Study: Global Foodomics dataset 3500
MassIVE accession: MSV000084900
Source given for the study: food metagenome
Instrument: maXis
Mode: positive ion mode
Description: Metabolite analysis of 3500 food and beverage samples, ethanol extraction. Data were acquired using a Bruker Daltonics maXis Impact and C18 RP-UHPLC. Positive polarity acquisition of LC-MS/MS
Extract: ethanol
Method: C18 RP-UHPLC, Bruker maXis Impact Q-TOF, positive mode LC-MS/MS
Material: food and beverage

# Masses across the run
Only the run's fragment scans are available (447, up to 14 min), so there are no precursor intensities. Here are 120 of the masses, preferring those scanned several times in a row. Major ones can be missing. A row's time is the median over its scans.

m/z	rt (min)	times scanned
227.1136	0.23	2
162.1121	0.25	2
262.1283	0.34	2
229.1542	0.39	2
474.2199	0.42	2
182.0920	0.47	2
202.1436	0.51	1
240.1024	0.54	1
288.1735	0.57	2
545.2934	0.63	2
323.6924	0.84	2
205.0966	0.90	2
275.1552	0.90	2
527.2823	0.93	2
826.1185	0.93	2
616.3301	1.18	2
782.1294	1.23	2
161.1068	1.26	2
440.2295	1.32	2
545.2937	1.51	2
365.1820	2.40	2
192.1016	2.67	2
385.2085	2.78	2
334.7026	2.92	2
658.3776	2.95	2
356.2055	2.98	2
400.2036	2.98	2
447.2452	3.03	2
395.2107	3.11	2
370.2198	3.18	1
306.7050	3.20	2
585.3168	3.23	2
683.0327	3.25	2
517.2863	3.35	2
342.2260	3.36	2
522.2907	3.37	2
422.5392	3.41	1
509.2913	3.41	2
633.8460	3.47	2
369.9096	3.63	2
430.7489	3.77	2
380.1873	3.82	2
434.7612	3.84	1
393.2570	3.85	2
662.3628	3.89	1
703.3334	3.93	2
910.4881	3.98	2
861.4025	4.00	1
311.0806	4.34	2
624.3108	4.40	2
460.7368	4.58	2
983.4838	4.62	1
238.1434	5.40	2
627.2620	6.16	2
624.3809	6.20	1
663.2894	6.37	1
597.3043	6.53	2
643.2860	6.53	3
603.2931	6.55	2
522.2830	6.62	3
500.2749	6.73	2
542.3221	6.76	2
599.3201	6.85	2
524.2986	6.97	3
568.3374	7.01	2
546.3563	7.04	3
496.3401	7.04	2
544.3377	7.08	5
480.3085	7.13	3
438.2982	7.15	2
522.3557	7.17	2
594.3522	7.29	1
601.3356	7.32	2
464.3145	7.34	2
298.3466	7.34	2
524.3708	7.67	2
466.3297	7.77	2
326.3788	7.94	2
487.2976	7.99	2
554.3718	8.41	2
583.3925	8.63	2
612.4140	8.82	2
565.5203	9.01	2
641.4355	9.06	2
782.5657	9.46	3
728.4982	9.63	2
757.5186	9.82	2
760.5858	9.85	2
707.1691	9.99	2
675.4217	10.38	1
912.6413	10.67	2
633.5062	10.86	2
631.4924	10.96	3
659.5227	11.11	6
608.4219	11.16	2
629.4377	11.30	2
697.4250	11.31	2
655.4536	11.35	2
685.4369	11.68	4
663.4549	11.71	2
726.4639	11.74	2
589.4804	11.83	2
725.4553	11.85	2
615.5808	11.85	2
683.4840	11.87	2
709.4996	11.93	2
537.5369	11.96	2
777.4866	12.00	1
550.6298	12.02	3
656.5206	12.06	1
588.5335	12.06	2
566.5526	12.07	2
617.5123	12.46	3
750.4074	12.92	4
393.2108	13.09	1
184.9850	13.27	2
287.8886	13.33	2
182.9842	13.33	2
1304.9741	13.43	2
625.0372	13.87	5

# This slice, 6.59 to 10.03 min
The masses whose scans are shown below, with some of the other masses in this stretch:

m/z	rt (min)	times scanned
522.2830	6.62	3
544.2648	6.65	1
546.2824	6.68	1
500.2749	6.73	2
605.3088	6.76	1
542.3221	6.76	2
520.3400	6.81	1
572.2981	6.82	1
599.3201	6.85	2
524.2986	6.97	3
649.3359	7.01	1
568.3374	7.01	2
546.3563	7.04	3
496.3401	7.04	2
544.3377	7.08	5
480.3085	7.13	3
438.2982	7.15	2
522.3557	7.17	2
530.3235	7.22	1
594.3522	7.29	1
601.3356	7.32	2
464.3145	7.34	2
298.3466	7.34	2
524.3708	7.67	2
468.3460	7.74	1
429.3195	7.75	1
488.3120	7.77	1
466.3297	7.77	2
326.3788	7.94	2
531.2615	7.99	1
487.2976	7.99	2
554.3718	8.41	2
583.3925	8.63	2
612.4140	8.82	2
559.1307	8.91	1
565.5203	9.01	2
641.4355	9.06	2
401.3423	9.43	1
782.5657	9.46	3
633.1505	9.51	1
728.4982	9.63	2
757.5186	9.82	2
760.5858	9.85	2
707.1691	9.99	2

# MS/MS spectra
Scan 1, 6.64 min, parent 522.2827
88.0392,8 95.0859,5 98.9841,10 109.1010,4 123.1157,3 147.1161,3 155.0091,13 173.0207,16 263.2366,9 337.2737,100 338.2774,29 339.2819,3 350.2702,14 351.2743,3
Ion formula C24H45NO9P+; adduct and structure open. Confidence 1.00. Likely class: Glycerophospholipids.
Peak assignments:
- 337.2737 C21H37O3+ loss of C3H8NO6P
- 263.2366 C18H31O+
- 173.0207 C3H10O6P+
- 155.0091 C3H8O5P+
- 109.1010 C8H13+
- 98.9841 H4O4P+
- 95.0859 C7H11+
- 88.0392 C3H6NO2+

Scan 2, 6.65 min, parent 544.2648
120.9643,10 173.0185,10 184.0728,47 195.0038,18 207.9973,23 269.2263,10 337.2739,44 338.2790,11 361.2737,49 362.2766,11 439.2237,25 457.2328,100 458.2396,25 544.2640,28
A weak lead: LPS 18:2, C24H44NO9P, [M+Na]+. Confidence 0.62.
Peak assignments:
- 544.2640 C24H44NNaO9P+ precursor
- 439.2237 C23H36O6P+
- 361.2737 C23H37O3+
- 337.2739 C21H37O3+
- 269.2263 C20H29+
- 207.9973 C3H8NNaO6P+

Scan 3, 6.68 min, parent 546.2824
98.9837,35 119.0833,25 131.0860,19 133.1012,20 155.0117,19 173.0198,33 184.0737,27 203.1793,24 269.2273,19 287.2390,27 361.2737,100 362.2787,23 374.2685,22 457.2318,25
A weak lead: LPS 20:4, C26H44NO9P, [M+H]+. Confidence 0.57.
Peak assignments:
- 457.2318 C23H38O7P+ loss of C3H7NO2
- 374.2685 C23H36NO3+ loss of C3H9O6P
- 361.2737 C23H37O3+ loss of C3H8NO6P
- 203.1793 C15H23+
- 173.0198 C3H10O6P+
- 133.1012 C10H13+
- 131.0860 C10H11+
- 98.9837 H4O4P+

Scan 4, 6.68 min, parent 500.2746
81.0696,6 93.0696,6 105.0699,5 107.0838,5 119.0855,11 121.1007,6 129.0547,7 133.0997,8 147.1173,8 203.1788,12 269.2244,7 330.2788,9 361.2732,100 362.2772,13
Tentative composition C28H34N7O2+. A better scan would help confirm this. Some main peaks are unassigned, so the spectrum may be mixed.

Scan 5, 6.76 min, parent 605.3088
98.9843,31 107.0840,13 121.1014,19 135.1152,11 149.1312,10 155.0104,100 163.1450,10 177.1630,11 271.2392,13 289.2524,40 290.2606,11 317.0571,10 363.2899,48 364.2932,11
A weak lead: LPI 20:3, C29H51O12P, [M+H-H2O]+. Confidence 0.62.
Peak assignments:
- 363.2899 C23H39O3+
- 290.2606 C20H34O+•
- 289.2524 C20H33O+
- 177.1630 C13H21+
- 155.0104 C3H8O5P+
- 149.1312 C11H17+
- 121.1014 C9H13+
- 98.9843 H4O4P+

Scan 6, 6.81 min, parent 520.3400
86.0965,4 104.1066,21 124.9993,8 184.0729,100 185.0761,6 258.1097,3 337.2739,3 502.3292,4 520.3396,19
[M+H]+ of LPC 18:2, C26H50NO7P (rule-based lipid annotation).
Peak assignments:
- 520.3396 C26H51NO7P+ precursor
- 502.3292 C26H49NO6P+ loss of H2O
- 184.0729 C5H15NO4P+
- 124.9993 C2H6O4P+
- 104.1066 C5H14NO+
- 86.0965 C5H12N+

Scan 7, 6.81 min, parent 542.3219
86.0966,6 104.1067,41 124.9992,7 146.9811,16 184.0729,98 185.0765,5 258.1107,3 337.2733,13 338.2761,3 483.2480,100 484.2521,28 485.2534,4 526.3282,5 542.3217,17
Elutes with scan 6, and the two masses fit one molecule, C26H50NO7P, as [M+H]+ there and [M+Na]+ here. That would make the ion C26H50NNaO7P+.
Peak assignments:
- 542.3217 C26H50NNaO7P+ precursor
- 483.2480 C23H41NaO7P+ loss of C3H9N
- 337.2733 C21H37O3+
- 146.9811 C2H5NaO4P+
- 104.1067 C5H14NO+
- 86.0966 C5H12N+

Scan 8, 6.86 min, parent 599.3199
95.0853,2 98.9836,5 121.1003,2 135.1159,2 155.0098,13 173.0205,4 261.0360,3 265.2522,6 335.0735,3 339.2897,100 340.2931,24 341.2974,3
Ion C27H52O12P+, likely [M+H]+ of C27H51O12P; structure open. Confidence 0.99. Likely class: Glycerophospholipids.
Peak assignments:
- 339.2897 C21H39O3+
- 265.2522 C18H33O+
- 155.0098 C3H8O5P+
- 98.9836 H4O4P+

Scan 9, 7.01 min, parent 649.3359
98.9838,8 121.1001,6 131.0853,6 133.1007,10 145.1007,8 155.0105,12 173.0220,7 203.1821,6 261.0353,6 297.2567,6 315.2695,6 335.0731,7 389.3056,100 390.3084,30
A weak lead: LPI 22:4, C31H53O12P, [M+H]+. Confidence 0.56.
Peak assignments:
- 389.3056 C25H41O3+
- 335.0731 C9H20O11P+
- 297.2567 C22H33+
- 261.0353 C6H14O9P+
- 155.0105 C3H8O5P+
- 145.1007 C11H13+
- 133.1007 C10H13+
- 131.0853 C10H11+
- 121.1001 C9H13+
- 98.9838 H4O4P+

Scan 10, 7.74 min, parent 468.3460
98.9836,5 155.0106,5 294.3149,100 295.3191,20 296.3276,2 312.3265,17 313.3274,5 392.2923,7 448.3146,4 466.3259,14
Likely the lipid LPE O-18:0 (C23H50NO6P, [M+H]+). Confidence 0.89.
Peak assignments:
- 392.2923 C20H43NO4P+ loss of C3H8O2
- 312.3265 C20H42NO+ loss of C3H9O5P
- 294.3149 C20H40N+
- 155.0106 C3H8O5P+
- 98.9836 H4O4P+

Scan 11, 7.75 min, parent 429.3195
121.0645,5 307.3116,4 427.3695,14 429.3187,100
Tentative composition C24H45O6+. A better scan would help confirm this.

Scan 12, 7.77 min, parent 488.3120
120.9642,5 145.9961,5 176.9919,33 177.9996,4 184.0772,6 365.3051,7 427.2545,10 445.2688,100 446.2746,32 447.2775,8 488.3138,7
Likely the lipid LPE O-18:1 (C23H48NO6P, [M+Na]+). Confidence 0.71.
Peak assignments:
- 488.3138 C23H48NNaO6P+ precursor
- 445.2688 C21H43NaO6P+ loss of C2H5N
- 176.9919 C3H7NaO5P+

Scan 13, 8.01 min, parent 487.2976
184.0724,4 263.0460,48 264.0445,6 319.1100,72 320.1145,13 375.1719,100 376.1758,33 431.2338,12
Tentatively CC(C)(C)c1cc2c(c(C(C)(C)C)c1)OP(=O)(O)Oc1c(cc(C(C)(C)C)cc1C(C)(C)C)C2 (C29H43O4P, [M+H]+). Confidence 0.53. Likely class: Organic phosphoric acids and derivatives.
Peak assignments:
- 431.2338 C25H36O4P+ loss of C4H8
- 375.1719 C21H28O4P+ loss of C8H16
- 263.0460 C13H12O4P+
Structure candidates for C29H43O4P [M+H]+, most likely first:
- CC(C)(C)c1cc2c(c(C(C)(C)C)c1)OP(=O)(O)Oc1c(cc(C(C)(C)C)cc1C(C)(C)C)C2, p=0.53
- CC(C)(C)c1ccc2c(C(C)(C)C)c1Cc1c(C(C)(C)C)ccc(c1C(C)(C)C)OP(=O)(O)O2, p=0.04
- COP1(=O)Oc2c(cc(C(C)(C)C)cc2C(C)(C)C)-c2cc(C(C)(C)C)cc(C(C)(C)C)c2O1, p=0.04
- CC(C)(C)c1cc2c(c(C(C)(C)C)c1)Cc1c(cc(C(C)(C)C)cc1C(C)(C)C)OP(=O)(O)O2, p=0.04
- not listed, p=0.35

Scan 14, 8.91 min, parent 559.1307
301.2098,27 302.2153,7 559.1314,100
Reads as siloxane background ion. A better scan would help confirm this. Confidence 0.93.

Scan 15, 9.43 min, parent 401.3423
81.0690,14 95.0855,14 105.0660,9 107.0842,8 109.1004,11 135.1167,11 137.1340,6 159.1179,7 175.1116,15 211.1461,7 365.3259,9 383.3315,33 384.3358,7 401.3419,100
Ion formula C27H45O2+; adduct and structure open. A better scan would help confirm this.

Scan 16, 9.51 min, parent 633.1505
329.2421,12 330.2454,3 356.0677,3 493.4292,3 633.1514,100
Reads as siloxane background ion. A better scan would help confirm this. Confidence 0.93.

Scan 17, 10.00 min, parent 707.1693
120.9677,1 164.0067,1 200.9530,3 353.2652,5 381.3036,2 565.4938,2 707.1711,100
Reads as siloxane background ion. A better scan would help confirm this. Confidence 0.93.

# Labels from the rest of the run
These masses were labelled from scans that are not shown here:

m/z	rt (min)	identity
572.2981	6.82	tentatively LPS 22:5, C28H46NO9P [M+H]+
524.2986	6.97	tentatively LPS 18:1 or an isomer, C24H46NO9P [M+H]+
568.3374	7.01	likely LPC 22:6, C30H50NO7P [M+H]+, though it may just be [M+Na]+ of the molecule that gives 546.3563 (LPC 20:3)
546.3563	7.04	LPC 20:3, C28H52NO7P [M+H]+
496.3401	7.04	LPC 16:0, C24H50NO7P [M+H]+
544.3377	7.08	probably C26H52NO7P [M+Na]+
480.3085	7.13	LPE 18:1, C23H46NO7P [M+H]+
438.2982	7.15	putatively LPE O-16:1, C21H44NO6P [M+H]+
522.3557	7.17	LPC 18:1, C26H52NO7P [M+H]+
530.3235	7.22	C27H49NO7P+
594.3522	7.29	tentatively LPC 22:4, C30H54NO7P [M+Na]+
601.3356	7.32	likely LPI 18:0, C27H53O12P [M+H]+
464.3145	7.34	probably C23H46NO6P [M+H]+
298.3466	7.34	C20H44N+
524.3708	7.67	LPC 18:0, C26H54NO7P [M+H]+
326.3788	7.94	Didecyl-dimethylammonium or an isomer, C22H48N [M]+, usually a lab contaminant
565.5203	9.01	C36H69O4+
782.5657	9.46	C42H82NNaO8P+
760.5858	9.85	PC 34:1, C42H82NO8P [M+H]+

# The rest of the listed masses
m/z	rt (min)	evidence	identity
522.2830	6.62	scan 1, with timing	probably [M+H]+ of the molecule that gives 544.2648 (tentatively LPS 18:2)
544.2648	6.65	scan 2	tentatively LPS 18:2, C24H44NO9P [M+Na]+
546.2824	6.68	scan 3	tentatively LPS 20:4, C26H44NO9P [M+H]+
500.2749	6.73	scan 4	tentatively C28H34N7O2+ (the spectrum may be mixed)
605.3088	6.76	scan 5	tentatively LPI 20:3, C29H51O12P [M+H-H2O]+
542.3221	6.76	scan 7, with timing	probably [M+Na]+ of the molecule that gives 520.3400 (LPC 18:2)
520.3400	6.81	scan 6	LPC 18:2, C26H50NO7P [M+H]+
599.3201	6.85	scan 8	probably C27H51O12P [M+H]+
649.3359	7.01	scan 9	tentatively LPI 22:4, C31H53O12P [M+H]+
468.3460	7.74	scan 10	likely LPE O-18:0, C23H50NO6P [M+H]+
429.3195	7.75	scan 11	tentatively C24H45O6+
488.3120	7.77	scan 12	likely LPE O-18:1, C23H48NO6P [M+Na]+
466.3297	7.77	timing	probably [M+H]+ of the molecule that gives 488.3120 (likely LPE O-18:1)
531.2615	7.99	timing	probably [M+2Na-H]+ of the molecule that gives 487.2976 (C29H43O4P), usually a lab contaminant
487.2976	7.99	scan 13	tentatively CC(C)(C)c1cc2c(c(C(C)(C)C)c1)OP(=O)(O)Oc1c(cc(C(C)(C)C)cc1C(C)(C)C)C2, C29H43O4P [M+H]+, usually a lab contaminant
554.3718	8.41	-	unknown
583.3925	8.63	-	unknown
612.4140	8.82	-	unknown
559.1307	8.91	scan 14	probably a siloxane background ion
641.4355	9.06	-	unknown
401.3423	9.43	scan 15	probably C27H45O2+
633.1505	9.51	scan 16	probably a siloxane background ion
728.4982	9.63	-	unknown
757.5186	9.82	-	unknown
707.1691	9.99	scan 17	probably a siloxane background ion

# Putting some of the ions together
- At 6.65 min, 2 masses probably come from one molecule, tentatively LPS 18:2 (C24H44NO9P): 544.2648 [M+Na]+ and 522.2830 [M+H]+.
- At 6.81 min, 2 masses probably come from one molecule, LPC 18:2 (C26H50NO7P): 520.3400 [M+H]+ and 542.3221 [M+Na]+.
- At 7.77 min, 2 masses probably come from one molecule, likely LPE O-18:1 (C23H48NO6P): 488.3120 [M+Na]+ and 466.3297 [M+H]+.
- At 7.99 min, 2 masses probably come from one molecule, tentatively CC(C)(C)c1cc2c(c(C(C)(C)C)c1)OP(=O)(O)Oc1c(cc(C(C)(C)C)cc1C(C)(C)C)C2 (C29H43O4P), usually a lab contaminant: 487.2976 [M+H]+ and 531.2615 [M+2Na-H]+.